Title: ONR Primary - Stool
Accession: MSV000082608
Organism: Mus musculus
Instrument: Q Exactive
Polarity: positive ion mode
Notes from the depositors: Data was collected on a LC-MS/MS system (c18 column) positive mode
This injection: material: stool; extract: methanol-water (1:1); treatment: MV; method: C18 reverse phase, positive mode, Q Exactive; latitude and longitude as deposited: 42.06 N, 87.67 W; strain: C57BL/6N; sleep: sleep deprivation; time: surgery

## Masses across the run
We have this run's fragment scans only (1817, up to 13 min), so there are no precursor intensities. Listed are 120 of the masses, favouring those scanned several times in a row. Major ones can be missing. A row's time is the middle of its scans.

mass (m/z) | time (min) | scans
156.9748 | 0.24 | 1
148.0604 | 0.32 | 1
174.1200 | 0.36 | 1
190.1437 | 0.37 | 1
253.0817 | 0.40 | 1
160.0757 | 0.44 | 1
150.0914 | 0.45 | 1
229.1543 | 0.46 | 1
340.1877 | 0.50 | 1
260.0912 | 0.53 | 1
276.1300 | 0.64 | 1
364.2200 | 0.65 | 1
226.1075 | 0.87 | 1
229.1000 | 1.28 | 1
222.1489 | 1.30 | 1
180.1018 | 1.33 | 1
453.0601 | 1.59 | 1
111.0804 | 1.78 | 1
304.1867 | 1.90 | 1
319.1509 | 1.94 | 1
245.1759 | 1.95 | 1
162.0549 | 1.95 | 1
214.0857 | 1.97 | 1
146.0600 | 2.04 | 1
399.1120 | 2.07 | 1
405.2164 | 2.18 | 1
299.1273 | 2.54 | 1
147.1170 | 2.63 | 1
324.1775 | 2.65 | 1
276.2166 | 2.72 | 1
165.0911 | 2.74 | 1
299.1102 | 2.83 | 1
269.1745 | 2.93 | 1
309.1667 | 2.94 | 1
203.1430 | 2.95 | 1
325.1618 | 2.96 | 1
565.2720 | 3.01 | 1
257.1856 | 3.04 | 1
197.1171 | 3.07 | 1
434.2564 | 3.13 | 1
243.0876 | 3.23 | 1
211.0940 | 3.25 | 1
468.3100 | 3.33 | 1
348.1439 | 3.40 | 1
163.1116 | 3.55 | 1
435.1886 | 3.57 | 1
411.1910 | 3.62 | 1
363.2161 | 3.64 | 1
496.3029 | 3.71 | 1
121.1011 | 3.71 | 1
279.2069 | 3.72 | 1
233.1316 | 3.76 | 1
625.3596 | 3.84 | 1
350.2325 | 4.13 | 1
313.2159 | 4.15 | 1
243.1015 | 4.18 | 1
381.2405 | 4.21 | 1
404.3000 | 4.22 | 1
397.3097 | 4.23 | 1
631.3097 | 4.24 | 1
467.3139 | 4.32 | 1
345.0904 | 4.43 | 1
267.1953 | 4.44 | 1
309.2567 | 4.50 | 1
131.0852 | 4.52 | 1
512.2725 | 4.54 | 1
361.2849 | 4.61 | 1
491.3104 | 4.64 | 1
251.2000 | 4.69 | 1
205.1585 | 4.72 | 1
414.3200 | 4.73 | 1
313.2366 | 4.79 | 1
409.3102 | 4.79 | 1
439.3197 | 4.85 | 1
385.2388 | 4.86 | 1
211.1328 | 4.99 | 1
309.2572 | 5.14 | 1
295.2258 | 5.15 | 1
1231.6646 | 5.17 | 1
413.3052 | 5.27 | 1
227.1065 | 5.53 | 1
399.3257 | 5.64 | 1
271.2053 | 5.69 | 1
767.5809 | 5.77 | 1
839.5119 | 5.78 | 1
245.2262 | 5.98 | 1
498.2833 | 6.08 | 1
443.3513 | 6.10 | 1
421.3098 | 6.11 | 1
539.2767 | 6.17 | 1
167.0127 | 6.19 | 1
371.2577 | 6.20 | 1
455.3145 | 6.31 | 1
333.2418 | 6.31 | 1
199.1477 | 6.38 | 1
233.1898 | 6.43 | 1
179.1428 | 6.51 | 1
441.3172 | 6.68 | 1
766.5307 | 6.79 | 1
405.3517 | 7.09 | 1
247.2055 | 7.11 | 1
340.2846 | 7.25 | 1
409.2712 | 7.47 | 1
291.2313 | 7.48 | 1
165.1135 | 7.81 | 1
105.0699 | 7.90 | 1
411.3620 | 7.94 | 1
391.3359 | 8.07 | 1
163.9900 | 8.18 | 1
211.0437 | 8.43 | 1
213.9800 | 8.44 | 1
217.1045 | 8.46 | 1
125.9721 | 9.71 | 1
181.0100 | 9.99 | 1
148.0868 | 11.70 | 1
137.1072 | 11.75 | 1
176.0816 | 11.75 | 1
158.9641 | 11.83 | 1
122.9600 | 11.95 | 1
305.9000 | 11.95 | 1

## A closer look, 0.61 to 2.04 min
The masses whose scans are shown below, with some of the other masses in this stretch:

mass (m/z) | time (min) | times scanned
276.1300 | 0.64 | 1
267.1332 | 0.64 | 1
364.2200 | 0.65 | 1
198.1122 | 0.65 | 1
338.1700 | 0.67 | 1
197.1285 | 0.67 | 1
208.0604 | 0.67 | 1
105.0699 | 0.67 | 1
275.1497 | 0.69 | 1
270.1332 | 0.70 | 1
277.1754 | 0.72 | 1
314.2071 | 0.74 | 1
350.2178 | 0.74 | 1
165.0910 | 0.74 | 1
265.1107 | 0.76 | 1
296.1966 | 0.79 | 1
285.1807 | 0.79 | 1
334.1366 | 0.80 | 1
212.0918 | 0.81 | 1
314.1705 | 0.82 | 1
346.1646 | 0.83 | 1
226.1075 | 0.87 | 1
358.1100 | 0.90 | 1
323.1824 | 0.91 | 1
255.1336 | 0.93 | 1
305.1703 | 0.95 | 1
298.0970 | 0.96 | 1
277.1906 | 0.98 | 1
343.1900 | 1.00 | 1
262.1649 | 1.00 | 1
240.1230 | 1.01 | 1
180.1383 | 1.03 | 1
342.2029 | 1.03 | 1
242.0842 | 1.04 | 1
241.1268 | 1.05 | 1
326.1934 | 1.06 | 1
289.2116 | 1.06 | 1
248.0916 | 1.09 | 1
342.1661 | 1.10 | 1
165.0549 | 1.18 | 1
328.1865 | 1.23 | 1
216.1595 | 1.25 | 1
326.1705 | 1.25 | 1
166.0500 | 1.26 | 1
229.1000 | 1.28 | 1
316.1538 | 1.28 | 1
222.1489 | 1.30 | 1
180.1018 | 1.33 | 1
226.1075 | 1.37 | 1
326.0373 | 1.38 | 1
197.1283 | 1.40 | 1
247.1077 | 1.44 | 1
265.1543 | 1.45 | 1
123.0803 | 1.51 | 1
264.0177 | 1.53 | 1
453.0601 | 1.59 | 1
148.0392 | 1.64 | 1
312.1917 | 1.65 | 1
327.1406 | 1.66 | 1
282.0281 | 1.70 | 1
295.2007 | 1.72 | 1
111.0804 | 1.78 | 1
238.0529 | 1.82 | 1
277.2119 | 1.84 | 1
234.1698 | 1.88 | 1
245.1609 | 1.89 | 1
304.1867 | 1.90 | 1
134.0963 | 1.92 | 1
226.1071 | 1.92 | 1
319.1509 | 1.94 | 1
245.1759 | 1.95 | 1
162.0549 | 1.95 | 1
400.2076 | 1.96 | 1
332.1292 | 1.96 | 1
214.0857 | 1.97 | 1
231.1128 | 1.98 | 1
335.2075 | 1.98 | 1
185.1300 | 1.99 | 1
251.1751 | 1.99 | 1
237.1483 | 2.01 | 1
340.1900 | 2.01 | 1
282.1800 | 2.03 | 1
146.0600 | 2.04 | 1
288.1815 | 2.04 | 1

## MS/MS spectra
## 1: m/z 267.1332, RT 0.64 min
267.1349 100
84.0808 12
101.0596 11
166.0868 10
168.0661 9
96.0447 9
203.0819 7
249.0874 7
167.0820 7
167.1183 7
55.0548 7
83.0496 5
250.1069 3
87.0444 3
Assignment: Ion formula C13H19N2O4+; adduct and structure open.
Peak formulas, by exact mass:
267.1349 C13H19N2O4+ (precursor)
250.1069 C13H16NO4+
203.0819 C11H11N2O2+
168.0661 C8H10NO3+
167.1183 C9H15N2O+
167.0820 C8H11N2O2+
166.0868 C9H12NO2+
101.0596 C5H9O2+
96.0447 C5H6NO+
87.0444 C4H7O2+
84.0808 C5H10N+
83.0496 C5H7O+
55.0548 C4H7+

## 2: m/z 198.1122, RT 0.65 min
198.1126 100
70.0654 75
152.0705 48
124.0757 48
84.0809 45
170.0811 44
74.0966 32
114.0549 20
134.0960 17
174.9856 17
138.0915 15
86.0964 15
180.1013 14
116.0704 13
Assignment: Ion formula C10H16NO3+; adduct and structure open.
Peak formulas, by exact mass:
198.1126 C10H16NO3+ (precursor)
180.1013 C10H14NO2+
170.0811 C8H12NO3+
152.0705 C8H10NO2+
138.0915 C8H12NO+
134.0960 C9H12N+
124.0757 C7H10NO+
116.0704 C5H10NO2+
114.0549 C5H8NO2+
86.0964 C5H12N+
84.0809 C5H10N+
74.0966 C4H12N+
70.0654 C4H8N+

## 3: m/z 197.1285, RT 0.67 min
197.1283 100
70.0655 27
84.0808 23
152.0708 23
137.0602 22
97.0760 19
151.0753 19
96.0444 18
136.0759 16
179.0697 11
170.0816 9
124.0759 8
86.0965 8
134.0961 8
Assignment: Ion formula C10H17N2O2+; adduct and structure open.
Peak formulas, by exact mass:
197.1283 C10H17N2O2+ (precursor)
152.0708 C8H10NO2+
151.0753 C9H11O2+
137.0602 C8H9O2+
136.0759 C8H10NO+
134.0961 C9H12N+
124.0759 C7H10NO+
97.0760 C5H9N2+
96.0444 C5H6NO+
86.0965 C5H12N+
84.0808 C5H10N+
70.0655 C4H8N+

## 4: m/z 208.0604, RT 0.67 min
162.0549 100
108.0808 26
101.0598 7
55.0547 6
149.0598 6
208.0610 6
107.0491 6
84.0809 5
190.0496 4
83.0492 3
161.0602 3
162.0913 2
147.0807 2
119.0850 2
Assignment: C10H10NO4+; most likely C10H9NO4 as [M+H]+. No structure assigned.
Peak formulas, by exact mass:
208.0610 C10H10NO4+ (precursor)
190.0496 C10H8NO3+
162.0549 C9H8NO2+
149.0598 C9H9O2+
108.0808 C7H10N+
107.0491 C7H7O+
55.0547 C4H7+

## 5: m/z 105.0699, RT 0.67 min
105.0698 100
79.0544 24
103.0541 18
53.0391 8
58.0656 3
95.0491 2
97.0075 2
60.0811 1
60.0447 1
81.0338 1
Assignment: Ion formula C8H9+; adduct and structure open.
Peak formulas, by exact mass:
105.0698 C8H9+ (precursor)
79.0544 C6H7+
53.0391 C4H5+

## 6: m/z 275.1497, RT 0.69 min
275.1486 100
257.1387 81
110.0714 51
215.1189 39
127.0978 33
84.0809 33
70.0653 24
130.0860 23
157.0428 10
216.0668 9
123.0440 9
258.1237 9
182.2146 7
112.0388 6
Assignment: Ion formula C14H19N4O2+; adduct and structure open.
Peak formulas, by exact mass:
275.1486 C14H19N4O2+ (precursor)
258.1237 C14H16N3O2+
257.1387 C14H17N4O+
130.0860 C6H12NO2+
127.0978 C5H11N4+
123.0440 C7H7O2+
112.0388 C5H6NO2+
110.0714 C5H8N3+
84.0809 C5H10N+
70.0653 C4H8N+

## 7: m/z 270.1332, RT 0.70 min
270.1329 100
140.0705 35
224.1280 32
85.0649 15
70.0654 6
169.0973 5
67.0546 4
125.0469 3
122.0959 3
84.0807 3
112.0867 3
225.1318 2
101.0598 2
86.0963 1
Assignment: Tentative composition C13H20NO5+.
Peak formulas, by exact mass:
270.1329 C13H20NO5+ (precursor)
224.1280 C12H18NO3+
140.0705 C7H10NO2+
122.0959 C8H12N+
101.0598 C5H9O2+
85.0649 C5H9O+
84.0807 C5H10N+
70.0654 C4H8N+
67.0546 C5H7+

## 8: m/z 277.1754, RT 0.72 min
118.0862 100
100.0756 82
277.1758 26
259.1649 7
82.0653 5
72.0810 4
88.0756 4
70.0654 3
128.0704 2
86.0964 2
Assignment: C12H25N2O5+; most likely C12H24N2O5 as [M+H]+. No structure assigned.
Peak formulas, by exact mass:
277.1758 C12H25N2O5+ (precursor)
259.1649 C12H23N2O4+
118.0862 C5H12NO2+
100.0756 C5H10NO+
82.0653 C5H8N+
72.0810 C4H10N+

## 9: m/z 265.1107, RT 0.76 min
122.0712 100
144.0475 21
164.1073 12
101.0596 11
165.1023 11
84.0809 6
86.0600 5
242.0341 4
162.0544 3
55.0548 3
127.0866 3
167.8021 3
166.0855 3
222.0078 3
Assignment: Ion formula C12H17N4OS+; adduct and structure open.
Peak formulas, by exact mass:
165.1023 C9H13N2O+
164.1073 C10H14NO+
144.0475 C6H10NOS+
122.0712 C6H8N3+
86.0600 C4H8NO+
84.0809 C5H10N+

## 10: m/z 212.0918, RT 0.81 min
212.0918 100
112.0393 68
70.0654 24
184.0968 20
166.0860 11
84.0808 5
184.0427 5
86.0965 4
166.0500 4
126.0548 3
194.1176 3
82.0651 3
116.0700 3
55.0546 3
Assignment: Tentative composition C10H14NO4+.
Candidates for C10H15NO5 [M+H-H2O]+, with the chance of each:
1-(4-carboxybutanoyl)pyrrolidine-2-carboxylic acid, O=C(O)CCCC(=O)N1CCCC1C(=O)O (0.13)
CC(CC(=O)O)C(=O)N1CCCC1C(=O)O (0.07)
1-[(3R)-3-carboxybutanoyl]pyrrolidine-2-carboxylic acid, CC(CC(=O)N1CCCC1C(=O)O)C(=O)O (0.05)
something else (0.75)
Peak formulas, by exact mass:
212.0918 C10H14NO4+ (precursor)
184.0968 C9H14NO3+
166.0860 C9H12NO2+
166.0500 C8H8NO3+
126.0548 C6H8NO2+
112.0393 C5H6NO2+
84.0808 C5H10N+
82.0651 C5H8N+
70.0654 C4H8N+

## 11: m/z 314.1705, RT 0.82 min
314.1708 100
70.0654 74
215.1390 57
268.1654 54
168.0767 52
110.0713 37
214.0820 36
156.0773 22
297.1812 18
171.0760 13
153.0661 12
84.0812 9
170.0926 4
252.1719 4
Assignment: C14H24N3O5+; most likely C14H23N3O5 as [M+H]+. No structure assigned.
Peak formulas, by exact mass:
314.1708 C14H24N3O5+ (precursor)
268.1654 C13H22N3O3+
215.1390 C10H19N2O3+
214.0820 C8H12N3O4+
171.0760 C7H11N2O3+
170.0926 C7H12N3O2+
168.0767 C7H10N3O2+
156.0773 C6H10N3O2+
153.0661 C7H9N2O2+
110.0713 C5H8N3+
84.0812 C5H10N+
70.0654 C4H8N+

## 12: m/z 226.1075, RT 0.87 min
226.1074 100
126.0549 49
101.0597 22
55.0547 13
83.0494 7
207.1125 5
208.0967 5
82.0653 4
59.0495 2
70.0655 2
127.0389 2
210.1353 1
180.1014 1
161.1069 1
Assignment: C11H16NO4+; most likely C11H15NO4 as [M+H]+. No structure assigned.
Candidates for C11H15NO4 [M+H]+, with the chance of each:
5-(3-hydroxy-2-methyl-4-oxo-1-pyridinyl)pentanoic acid, Cc1c(O)c(=O)ccn1CCCCC(=O)O (0.17)
Cc1cc(O)cc(=O)n1CCCCC(=O)O (in silico) (0.06)
something else (0.77)
Peak formulas, by exact mass:
226.1074 C11H16NO4+ (precursor)
208.0967 C11H14NO3+
126.0549 C6H8NO2+
101.0597 C5H9O2+
83.0494 C5H7O+
82.0653 C5H8N+
59.0495 C3H7O+
55.0547 C4H7+

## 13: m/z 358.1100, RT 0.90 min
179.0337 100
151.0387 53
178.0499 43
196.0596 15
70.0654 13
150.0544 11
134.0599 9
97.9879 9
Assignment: Candidate ion formulas, none certain: C19H20NO4S+ 0.89. The first would be C19H19NO4S as [M+H]+. If C19H20NO4S+: assigned ions: 196.0596 C9H10NO4+, 179.0337 C9H7O4+, 178.0499 C9H8NO3+, 151.0387 C8H7O3+, 150.0544 C8H8NO2+, 134.0599 C8H8NO+, 97.9879 C3NO3+, 70.0654 C4H8N+.

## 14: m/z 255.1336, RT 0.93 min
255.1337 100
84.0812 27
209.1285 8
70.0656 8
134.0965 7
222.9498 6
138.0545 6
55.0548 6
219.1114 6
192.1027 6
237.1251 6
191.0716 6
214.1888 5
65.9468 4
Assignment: Ion formula C12H19N2O4+; adduct and structure open.
Peak formulas, by exact mass:
255.1337 C12H19N2O4+ (precursor)
209.1285 C11H17N2O2+
192.1027 C11H14NO2+
138.0545 C7H8NO2+
134.0965 C9H12N+
84.0812 C5H10N+
70.0656 C4H8N+
55.0548 C4H7+

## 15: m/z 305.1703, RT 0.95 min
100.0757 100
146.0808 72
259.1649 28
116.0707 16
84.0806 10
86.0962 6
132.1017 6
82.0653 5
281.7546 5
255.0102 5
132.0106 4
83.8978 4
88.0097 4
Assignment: C13H25N2O6+; most likely C13H24N2O6 as [M+H]+. No structure assigned.
Candidates for C13H24N2O6 [M+H]+, with the chance of each:
CCC(C)C(NC(=O)C(NC(C)C(=O)O)C(C)O)C(=O)O (in silico) (0.05)
CCC(C)C(NC(=O)C(C)NC(C(=O)O)C(C)O)C(=O)O (in silico) (0.05)
something else (0.90)
Peak formulas, by exact mass:
259.1649 C12H23N2O4+
146.0808 C6H12NO3+
132.1017 C6H14NO2+
116.0707 C5H10NO2+
100.0757 C5H10NO+
86.0962 C5H12N+
84.0806 C5H10N+
82.0653 C5H8N+

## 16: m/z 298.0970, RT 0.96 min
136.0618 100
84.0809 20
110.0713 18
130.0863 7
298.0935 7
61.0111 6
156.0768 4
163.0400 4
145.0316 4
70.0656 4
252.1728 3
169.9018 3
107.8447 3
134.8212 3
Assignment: [M+H]+ of C11H15N5O3S: 5'-methylthioadenosine, CSCC1OC(n2cnc3c(N)ncnc32)C(O)C1O.
Candidates for C11H15N5O3S [M+H]+, with the chance of each:
5'-methylthioadenosine, CSCC1OC(n2cnc3c(N)ncnc32)C(O)C1O (0.90)
something else (0.10)
Peak formulas, by exact mass:
298.0935 C11H16N5O3S+ (precursor)
156.0768 C6H10N3O2+
136.0618 C5H6N5+ protonated adenine
130.0863 C6H12NO2+
110.0713 C5H8N3+
84.0809 C5H10N+
61.0111 C2H5S+

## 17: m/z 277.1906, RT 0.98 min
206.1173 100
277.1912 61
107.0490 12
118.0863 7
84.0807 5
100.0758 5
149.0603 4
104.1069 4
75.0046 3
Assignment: C16H25N2O2+; most likely C16H24N2O2 as [M+H]+. No structure assigned.
Candidates for C16H24N2O2 [M+H]+, with the chance of each:
O=C(CCc1ccc(O)cc1)NCCCN1CCCC1 (in silico) (0.21)
something else (0.79)
Peak formulas, by exact mass:
277.1912 C16H25N2O2+ (precursor)
206.1173 C12H16NO2+
149.0603 C9H9O2+
118.0863 C5H12NO2+
107.0490 C7H7O+
100.0758 C5H10NO+
84.0807 C5H10N+

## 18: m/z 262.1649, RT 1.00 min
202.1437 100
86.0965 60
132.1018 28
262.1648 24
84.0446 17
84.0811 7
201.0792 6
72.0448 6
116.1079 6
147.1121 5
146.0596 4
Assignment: Ion formula C12H24NO5+; adduct and structure open.
Peak formulas, by exact mass:
262.1648 C12H24NO5+ (precursor)
202.1437 C10H20NO3+
146.0596 C9H8NO+
132.1018 C6H14NO2+
116.1079 C6H14NO+
86.0965 C5H12N+
84.0811 C5H10N+
84.0446 C4H6NO+
72.0448 C3H6NO+

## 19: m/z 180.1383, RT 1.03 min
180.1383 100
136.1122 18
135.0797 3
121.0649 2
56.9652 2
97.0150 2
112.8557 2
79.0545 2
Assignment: Ion formula C11H18NO+; adduct and structure open.
Peak formulas, by exact mass:
180.1383 C11H18NO+ (precursor)
136.1122 C9H14N+
135.0797 C9H11O+
121.0649 C8H9O+
79.0545 C6H7+

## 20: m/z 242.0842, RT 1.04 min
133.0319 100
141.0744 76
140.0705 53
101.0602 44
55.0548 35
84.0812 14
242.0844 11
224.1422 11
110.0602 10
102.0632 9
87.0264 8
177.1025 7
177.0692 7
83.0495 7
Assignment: C11H16NO3S+; most likely C11H15NO3S as [M+H]+. No structure assigned. A better scan would help confirm this.
Candidates for C11H15NO3S [M+H]+, with the chance of each:
CSCCC(Nc1ccc(O)cc1)C(=O)O (in silico) (0.17)
something else (0.83)
Peak formulas, by exact mass:
242.0844 C11H16NO3S+ (precursor)
140.0705 C7H10NO2+
133.0319 C5H9O2S+
110.0602 C6H8NO+
101.0602 C5H9O2+
87.0264 C4H7S+
84.0812 C5H10N+
83.0495 C5H7O+
55.0548 C4H7+

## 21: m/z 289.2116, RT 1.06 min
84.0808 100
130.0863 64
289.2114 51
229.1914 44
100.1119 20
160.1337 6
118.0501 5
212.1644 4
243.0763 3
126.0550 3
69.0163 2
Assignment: C14H29N2O4+; most likely C14H28N2O4 as [M+H]+. No structure assigned. Class: Carboxylic acids and derivatives.
Peak formulas, by exact mass:
289.2114 C14H29N2O4+ (precursor)
229.1914 C12H25N2O2+
212.1644 C12H22NO2+
160.1337 C8H18NO2+
130.0863 C6H12NO2+
118.0501 C4H8NO3+
100.1119 C6H14N+
84.0808 C5H10N+

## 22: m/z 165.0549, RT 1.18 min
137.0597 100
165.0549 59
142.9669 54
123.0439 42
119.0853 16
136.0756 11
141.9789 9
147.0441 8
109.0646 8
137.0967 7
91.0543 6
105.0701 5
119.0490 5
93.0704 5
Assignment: Ion formula C9H9O3+; adduct and structure open.
Peak formulas, by exact mass:
165.0549 C9H9O3+ (precursor)
147.0441 C9H7O2+
137.0597 C8H9O2+
123.0439 C7H7O2+
119.0490 C8H7O+
109.0646 C7H9O+
93.0704 C7H9+
91.0543 C7H7+

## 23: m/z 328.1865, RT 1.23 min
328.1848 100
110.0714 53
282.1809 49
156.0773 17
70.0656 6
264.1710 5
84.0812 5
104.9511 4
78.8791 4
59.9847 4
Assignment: Tentative composition C15H26N3O5+.
Candidates for C15H25N3O5 [M+H]+, with the chance of each:
O=C(CCCCCCC(O)CO)NC(Cc1cnc[nH]1)C(=O)O (in silico) (0.13)
O=C(CC(O)CCCCCCO)NC(Cc1cnc[nH]1)C(=O)O (in silico) (0.03)
something else (0.84)
Peak formulas, by exact mass:
328.1848 C15H26N3O5+ (precursor)
282.1809 C14H24N3O3+
264.1710 C14H22N3O2+
156.0773 C6H10N3O2+
110.0714 C5H8N3+
84.0812 C5H10N+
70.0656 C4H8N+

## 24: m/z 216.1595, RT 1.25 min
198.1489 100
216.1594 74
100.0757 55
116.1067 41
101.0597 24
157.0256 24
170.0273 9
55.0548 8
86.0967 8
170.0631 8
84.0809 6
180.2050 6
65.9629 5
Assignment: C11H22NO3+; most likely C11H21NO3 as [M+H]+. No structure assigned.
Peak formulas, by exact mass:
216.1594 C11H22NO3+ (precursor)
198.1489 C11H20NO2+
116.1067 C6H14NO+
101.0597 C5H9O2+
100.0757 C5H10NO+
86.0967 C5H12N+
84.0809 C5H10N+
55.0548 C4H7+

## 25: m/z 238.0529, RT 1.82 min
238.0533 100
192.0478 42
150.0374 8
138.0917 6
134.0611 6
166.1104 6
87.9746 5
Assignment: C11H12NO3S+; most likely C11H11NO3S as [M+H]+. No structure assigned.
Candidates for C11H11NO3S [M+H]+, with the chance of each:
O=C(O)C1CSC(Cc2ccccc2O)=N1 (0.10)
3-(1,3-benzothiazol-2-yl)-2-methoxypropanoic acid, COC(Cc1nc2ccccc2s1)C(=O)O (0.06)
something else (0.84)
Peak formulas, by exact mass:
238.0533 C11H12NO3S+ (precursor)
192.0478 C10H10NOS+
150.0374 C8H8NS+
138.0917 C8H12NO+

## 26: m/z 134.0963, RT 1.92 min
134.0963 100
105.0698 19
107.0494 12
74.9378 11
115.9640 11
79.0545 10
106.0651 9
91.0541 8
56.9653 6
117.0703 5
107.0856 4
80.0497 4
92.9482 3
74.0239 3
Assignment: Ion formula C9H12N+; adduct and structure open. Possibly formed in the source.
Peak formulas, by exact mass:
134.0963 C9H12N+ (precursor)
117.0703 C9H9+
107.0856 C8H11+
106.0651 C7H8N+
105.0698 C8H9+
91.0541 C7H7+
80.0497 C5H6N+
79.0545 C6H7+

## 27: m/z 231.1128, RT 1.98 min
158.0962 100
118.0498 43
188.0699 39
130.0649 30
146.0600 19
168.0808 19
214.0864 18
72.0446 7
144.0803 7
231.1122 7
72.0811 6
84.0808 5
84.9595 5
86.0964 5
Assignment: Likely Tetrahydroharman-3-carboxylic acid, CC1NC(C(=O)O)Cc2c1[nH]c1ccccc21 (C13H14N2O2, [M+H]+).
Candidates for C13H14N2O2 [M+H]+, with the chance of each:
Tetrahydroharman-3-carboxylic acid, CC1NC(C(=O)O)Cc2c1[nH]c1ccccc21 (0.86)
something else (0.14)
Peak formulas, by exact mass:
231.1122 C13H15N2O2+ (precursor)
214.0864 C13H12NO2+
188.0699 C11H10NO2+
168.0808 C12H10N+
158.0962 C11H12N+
146.0600 C9H8NO+
144.0803 C10H10N+
130.0649 C9H8N+ indolylmethyl (quinolinium)
84.0808 C5H10N+
72.0811 C4H10N+
72.0446 C3H6NO+

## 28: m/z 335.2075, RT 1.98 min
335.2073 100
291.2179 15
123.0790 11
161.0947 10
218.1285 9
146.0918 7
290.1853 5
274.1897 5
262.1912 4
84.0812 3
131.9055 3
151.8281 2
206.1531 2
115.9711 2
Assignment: C17H27N4O3+; most likely C17H26N4O3 as [M+H]+. No structure assigned. A better scan would help confirm this.
Peak formulas, by exact mass:
335.2073 C17H27N4O3+ (precursor)
291.2179 C16H27N4O+
290.1853 C16H24N3O2+
262.1912 C15H24N3O+
218.1285 C12H16N3O+
206.1531 C13H20NO+
161.0947 C9H11N3+•
146.0918 C5H12N3O2+
123.0790 C6H9N3+•
84.0812 C5H10N+

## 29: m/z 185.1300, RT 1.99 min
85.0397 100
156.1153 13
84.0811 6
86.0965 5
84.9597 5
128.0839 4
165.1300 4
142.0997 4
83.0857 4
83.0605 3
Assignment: Tentative composition C9H17N2O2+.
Peak formulas, by exact mass:
86.0965 C5H12N+
85.0397 C3H5N2O+
84.0811 C5H10N+

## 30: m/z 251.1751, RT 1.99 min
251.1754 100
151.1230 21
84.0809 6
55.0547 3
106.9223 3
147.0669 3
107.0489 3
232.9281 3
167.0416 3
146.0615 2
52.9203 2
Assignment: Ion formula C14H23N2O2+; adduct and structure open.
Peak formulas, by exact mass:
251.1754 C14H23N2O2+ (precursor)
151.1230 C9H15N2+
147.0669 C9H9NO+•
107.0489 C7H7O+
84.0809 C5H10N+
55.0547 C4H7+

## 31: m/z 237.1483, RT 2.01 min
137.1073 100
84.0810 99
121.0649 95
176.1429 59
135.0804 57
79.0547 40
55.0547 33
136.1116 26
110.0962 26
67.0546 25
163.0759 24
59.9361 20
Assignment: By mass alone: 135.0804 C9H11O+, 121.0649 C8H9O+, 84.0810 C5H10N+, 79.0547 C6H7+, 67.0546 C5H7+, 55.0547 C4H7+.

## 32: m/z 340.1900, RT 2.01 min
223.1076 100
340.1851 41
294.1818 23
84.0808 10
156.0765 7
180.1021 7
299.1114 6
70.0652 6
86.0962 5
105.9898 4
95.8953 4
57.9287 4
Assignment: Tentative composition C21H26NO3+. A better scan would help confirm this. Much of the strong signal is not assigned to this ion.

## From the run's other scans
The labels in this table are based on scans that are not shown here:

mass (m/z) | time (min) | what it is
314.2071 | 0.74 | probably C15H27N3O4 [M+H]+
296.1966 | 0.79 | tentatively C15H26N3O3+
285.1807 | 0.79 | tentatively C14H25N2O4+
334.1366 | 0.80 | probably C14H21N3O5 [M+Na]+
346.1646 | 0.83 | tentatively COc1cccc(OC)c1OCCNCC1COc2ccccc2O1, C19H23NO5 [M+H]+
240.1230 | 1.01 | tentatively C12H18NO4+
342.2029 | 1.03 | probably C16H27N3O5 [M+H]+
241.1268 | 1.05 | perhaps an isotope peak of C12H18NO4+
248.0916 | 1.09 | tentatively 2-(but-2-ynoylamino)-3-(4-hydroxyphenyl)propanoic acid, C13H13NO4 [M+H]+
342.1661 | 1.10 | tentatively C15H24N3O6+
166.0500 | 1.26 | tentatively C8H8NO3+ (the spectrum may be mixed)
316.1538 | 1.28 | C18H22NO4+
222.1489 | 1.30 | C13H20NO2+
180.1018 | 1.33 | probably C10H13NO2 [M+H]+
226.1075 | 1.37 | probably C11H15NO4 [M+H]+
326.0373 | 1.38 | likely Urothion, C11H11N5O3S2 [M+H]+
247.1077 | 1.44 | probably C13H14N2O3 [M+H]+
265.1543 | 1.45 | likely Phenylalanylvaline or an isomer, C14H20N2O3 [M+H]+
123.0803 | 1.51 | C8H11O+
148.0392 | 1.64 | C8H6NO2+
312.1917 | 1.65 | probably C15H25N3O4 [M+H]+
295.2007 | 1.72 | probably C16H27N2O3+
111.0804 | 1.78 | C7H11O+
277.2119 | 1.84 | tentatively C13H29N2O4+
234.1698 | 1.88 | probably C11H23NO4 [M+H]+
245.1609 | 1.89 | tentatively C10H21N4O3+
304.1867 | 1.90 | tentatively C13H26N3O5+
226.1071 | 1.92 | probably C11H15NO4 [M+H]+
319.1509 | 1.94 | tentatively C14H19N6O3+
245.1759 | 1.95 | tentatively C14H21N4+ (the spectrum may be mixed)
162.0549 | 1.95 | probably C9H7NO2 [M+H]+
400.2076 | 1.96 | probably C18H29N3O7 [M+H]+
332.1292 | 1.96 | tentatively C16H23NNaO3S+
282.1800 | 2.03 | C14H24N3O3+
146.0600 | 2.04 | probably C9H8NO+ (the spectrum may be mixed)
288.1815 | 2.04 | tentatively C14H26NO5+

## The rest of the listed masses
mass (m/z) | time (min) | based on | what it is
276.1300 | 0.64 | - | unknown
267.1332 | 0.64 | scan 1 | C13H19N2O4+
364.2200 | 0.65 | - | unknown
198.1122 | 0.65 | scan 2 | C10H16NO3+
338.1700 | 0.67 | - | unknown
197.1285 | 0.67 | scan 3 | C10H17N2O2+
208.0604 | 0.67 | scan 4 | probably C10H9NO4 [M+H]+
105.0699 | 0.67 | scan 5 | C8H9+
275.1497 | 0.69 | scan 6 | C14H19N4O2+
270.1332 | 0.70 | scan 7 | tentatively C13H20NO5+
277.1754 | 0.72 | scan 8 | probably C12H24N2O5 [M+H]+
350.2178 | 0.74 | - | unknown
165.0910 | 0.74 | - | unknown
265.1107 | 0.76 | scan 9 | C12H17N4OS+
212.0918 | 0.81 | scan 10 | tentatively C10H14NO4+
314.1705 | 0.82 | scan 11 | probably C14H23N3O5 [M+H]+
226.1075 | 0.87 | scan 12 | probably C11H15NO4 [M+H]+
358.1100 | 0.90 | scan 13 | unknown
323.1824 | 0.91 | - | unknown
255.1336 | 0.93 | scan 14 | C12H19N2O4+
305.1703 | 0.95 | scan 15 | probably C13H24N2O6 [M+H]+
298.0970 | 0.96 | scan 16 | 5'-methylthioadenosine, C11H15N5O3S [M+H]+
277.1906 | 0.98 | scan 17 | probably C16H24N2O2 [M+H]+
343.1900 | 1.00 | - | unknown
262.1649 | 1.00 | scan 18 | C12H24NO5+
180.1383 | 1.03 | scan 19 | C11H18NO+
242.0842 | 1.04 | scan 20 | probably C11H15NO3S [M+H]+
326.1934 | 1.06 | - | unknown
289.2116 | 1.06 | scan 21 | probably C14H28N2O4 [M+H]+
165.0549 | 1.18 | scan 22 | C9H9O3+
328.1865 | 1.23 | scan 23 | tentatively C15H26N3O5+
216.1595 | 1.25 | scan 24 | probably C11H21NO3 [M+H]+
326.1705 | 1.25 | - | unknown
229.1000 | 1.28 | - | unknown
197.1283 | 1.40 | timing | probably [M+NH4]+ of the molecule that gives 180.1018 (C10H13NO2)
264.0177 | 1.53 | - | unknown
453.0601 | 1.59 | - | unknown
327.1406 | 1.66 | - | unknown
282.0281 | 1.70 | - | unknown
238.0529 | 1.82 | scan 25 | probably C11H11NO3S [M+H]+
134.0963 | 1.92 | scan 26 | C9H12N+
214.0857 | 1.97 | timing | probably [M+H-NH3]+ of the molecule that gives 231.1128 (likely Tetrahydroharman-3-carboxylic acid)
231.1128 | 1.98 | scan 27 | likely Tetrahydroharman-3-carboxylic acid, C13H14N2O2 [M+H]+
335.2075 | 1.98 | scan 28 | probably C17H26N4O3 [M+H]+
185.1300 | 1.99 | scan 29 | tentatively C9H17N2O2+
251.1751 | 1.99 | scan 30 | C14H23N2O2+
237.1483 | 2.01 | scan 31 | unknown
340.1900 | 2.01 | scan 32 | tentatively C21H26NO3+ (the spectrum may be mixed)

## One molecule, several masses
- At 1.33 min, 2 masses probably come from one molecule, C10H13NO2: 180.1018 [M+H]+ and 197.1283 [M+NH4]+.
- At 1.98 min, 2 masses probably come from one molecule, likely Tetrahydroharman-3-carboxylic acid (C13H14N2O2): 231.1128 [M+H]+ and 214.0857 [M+H-NH3]+.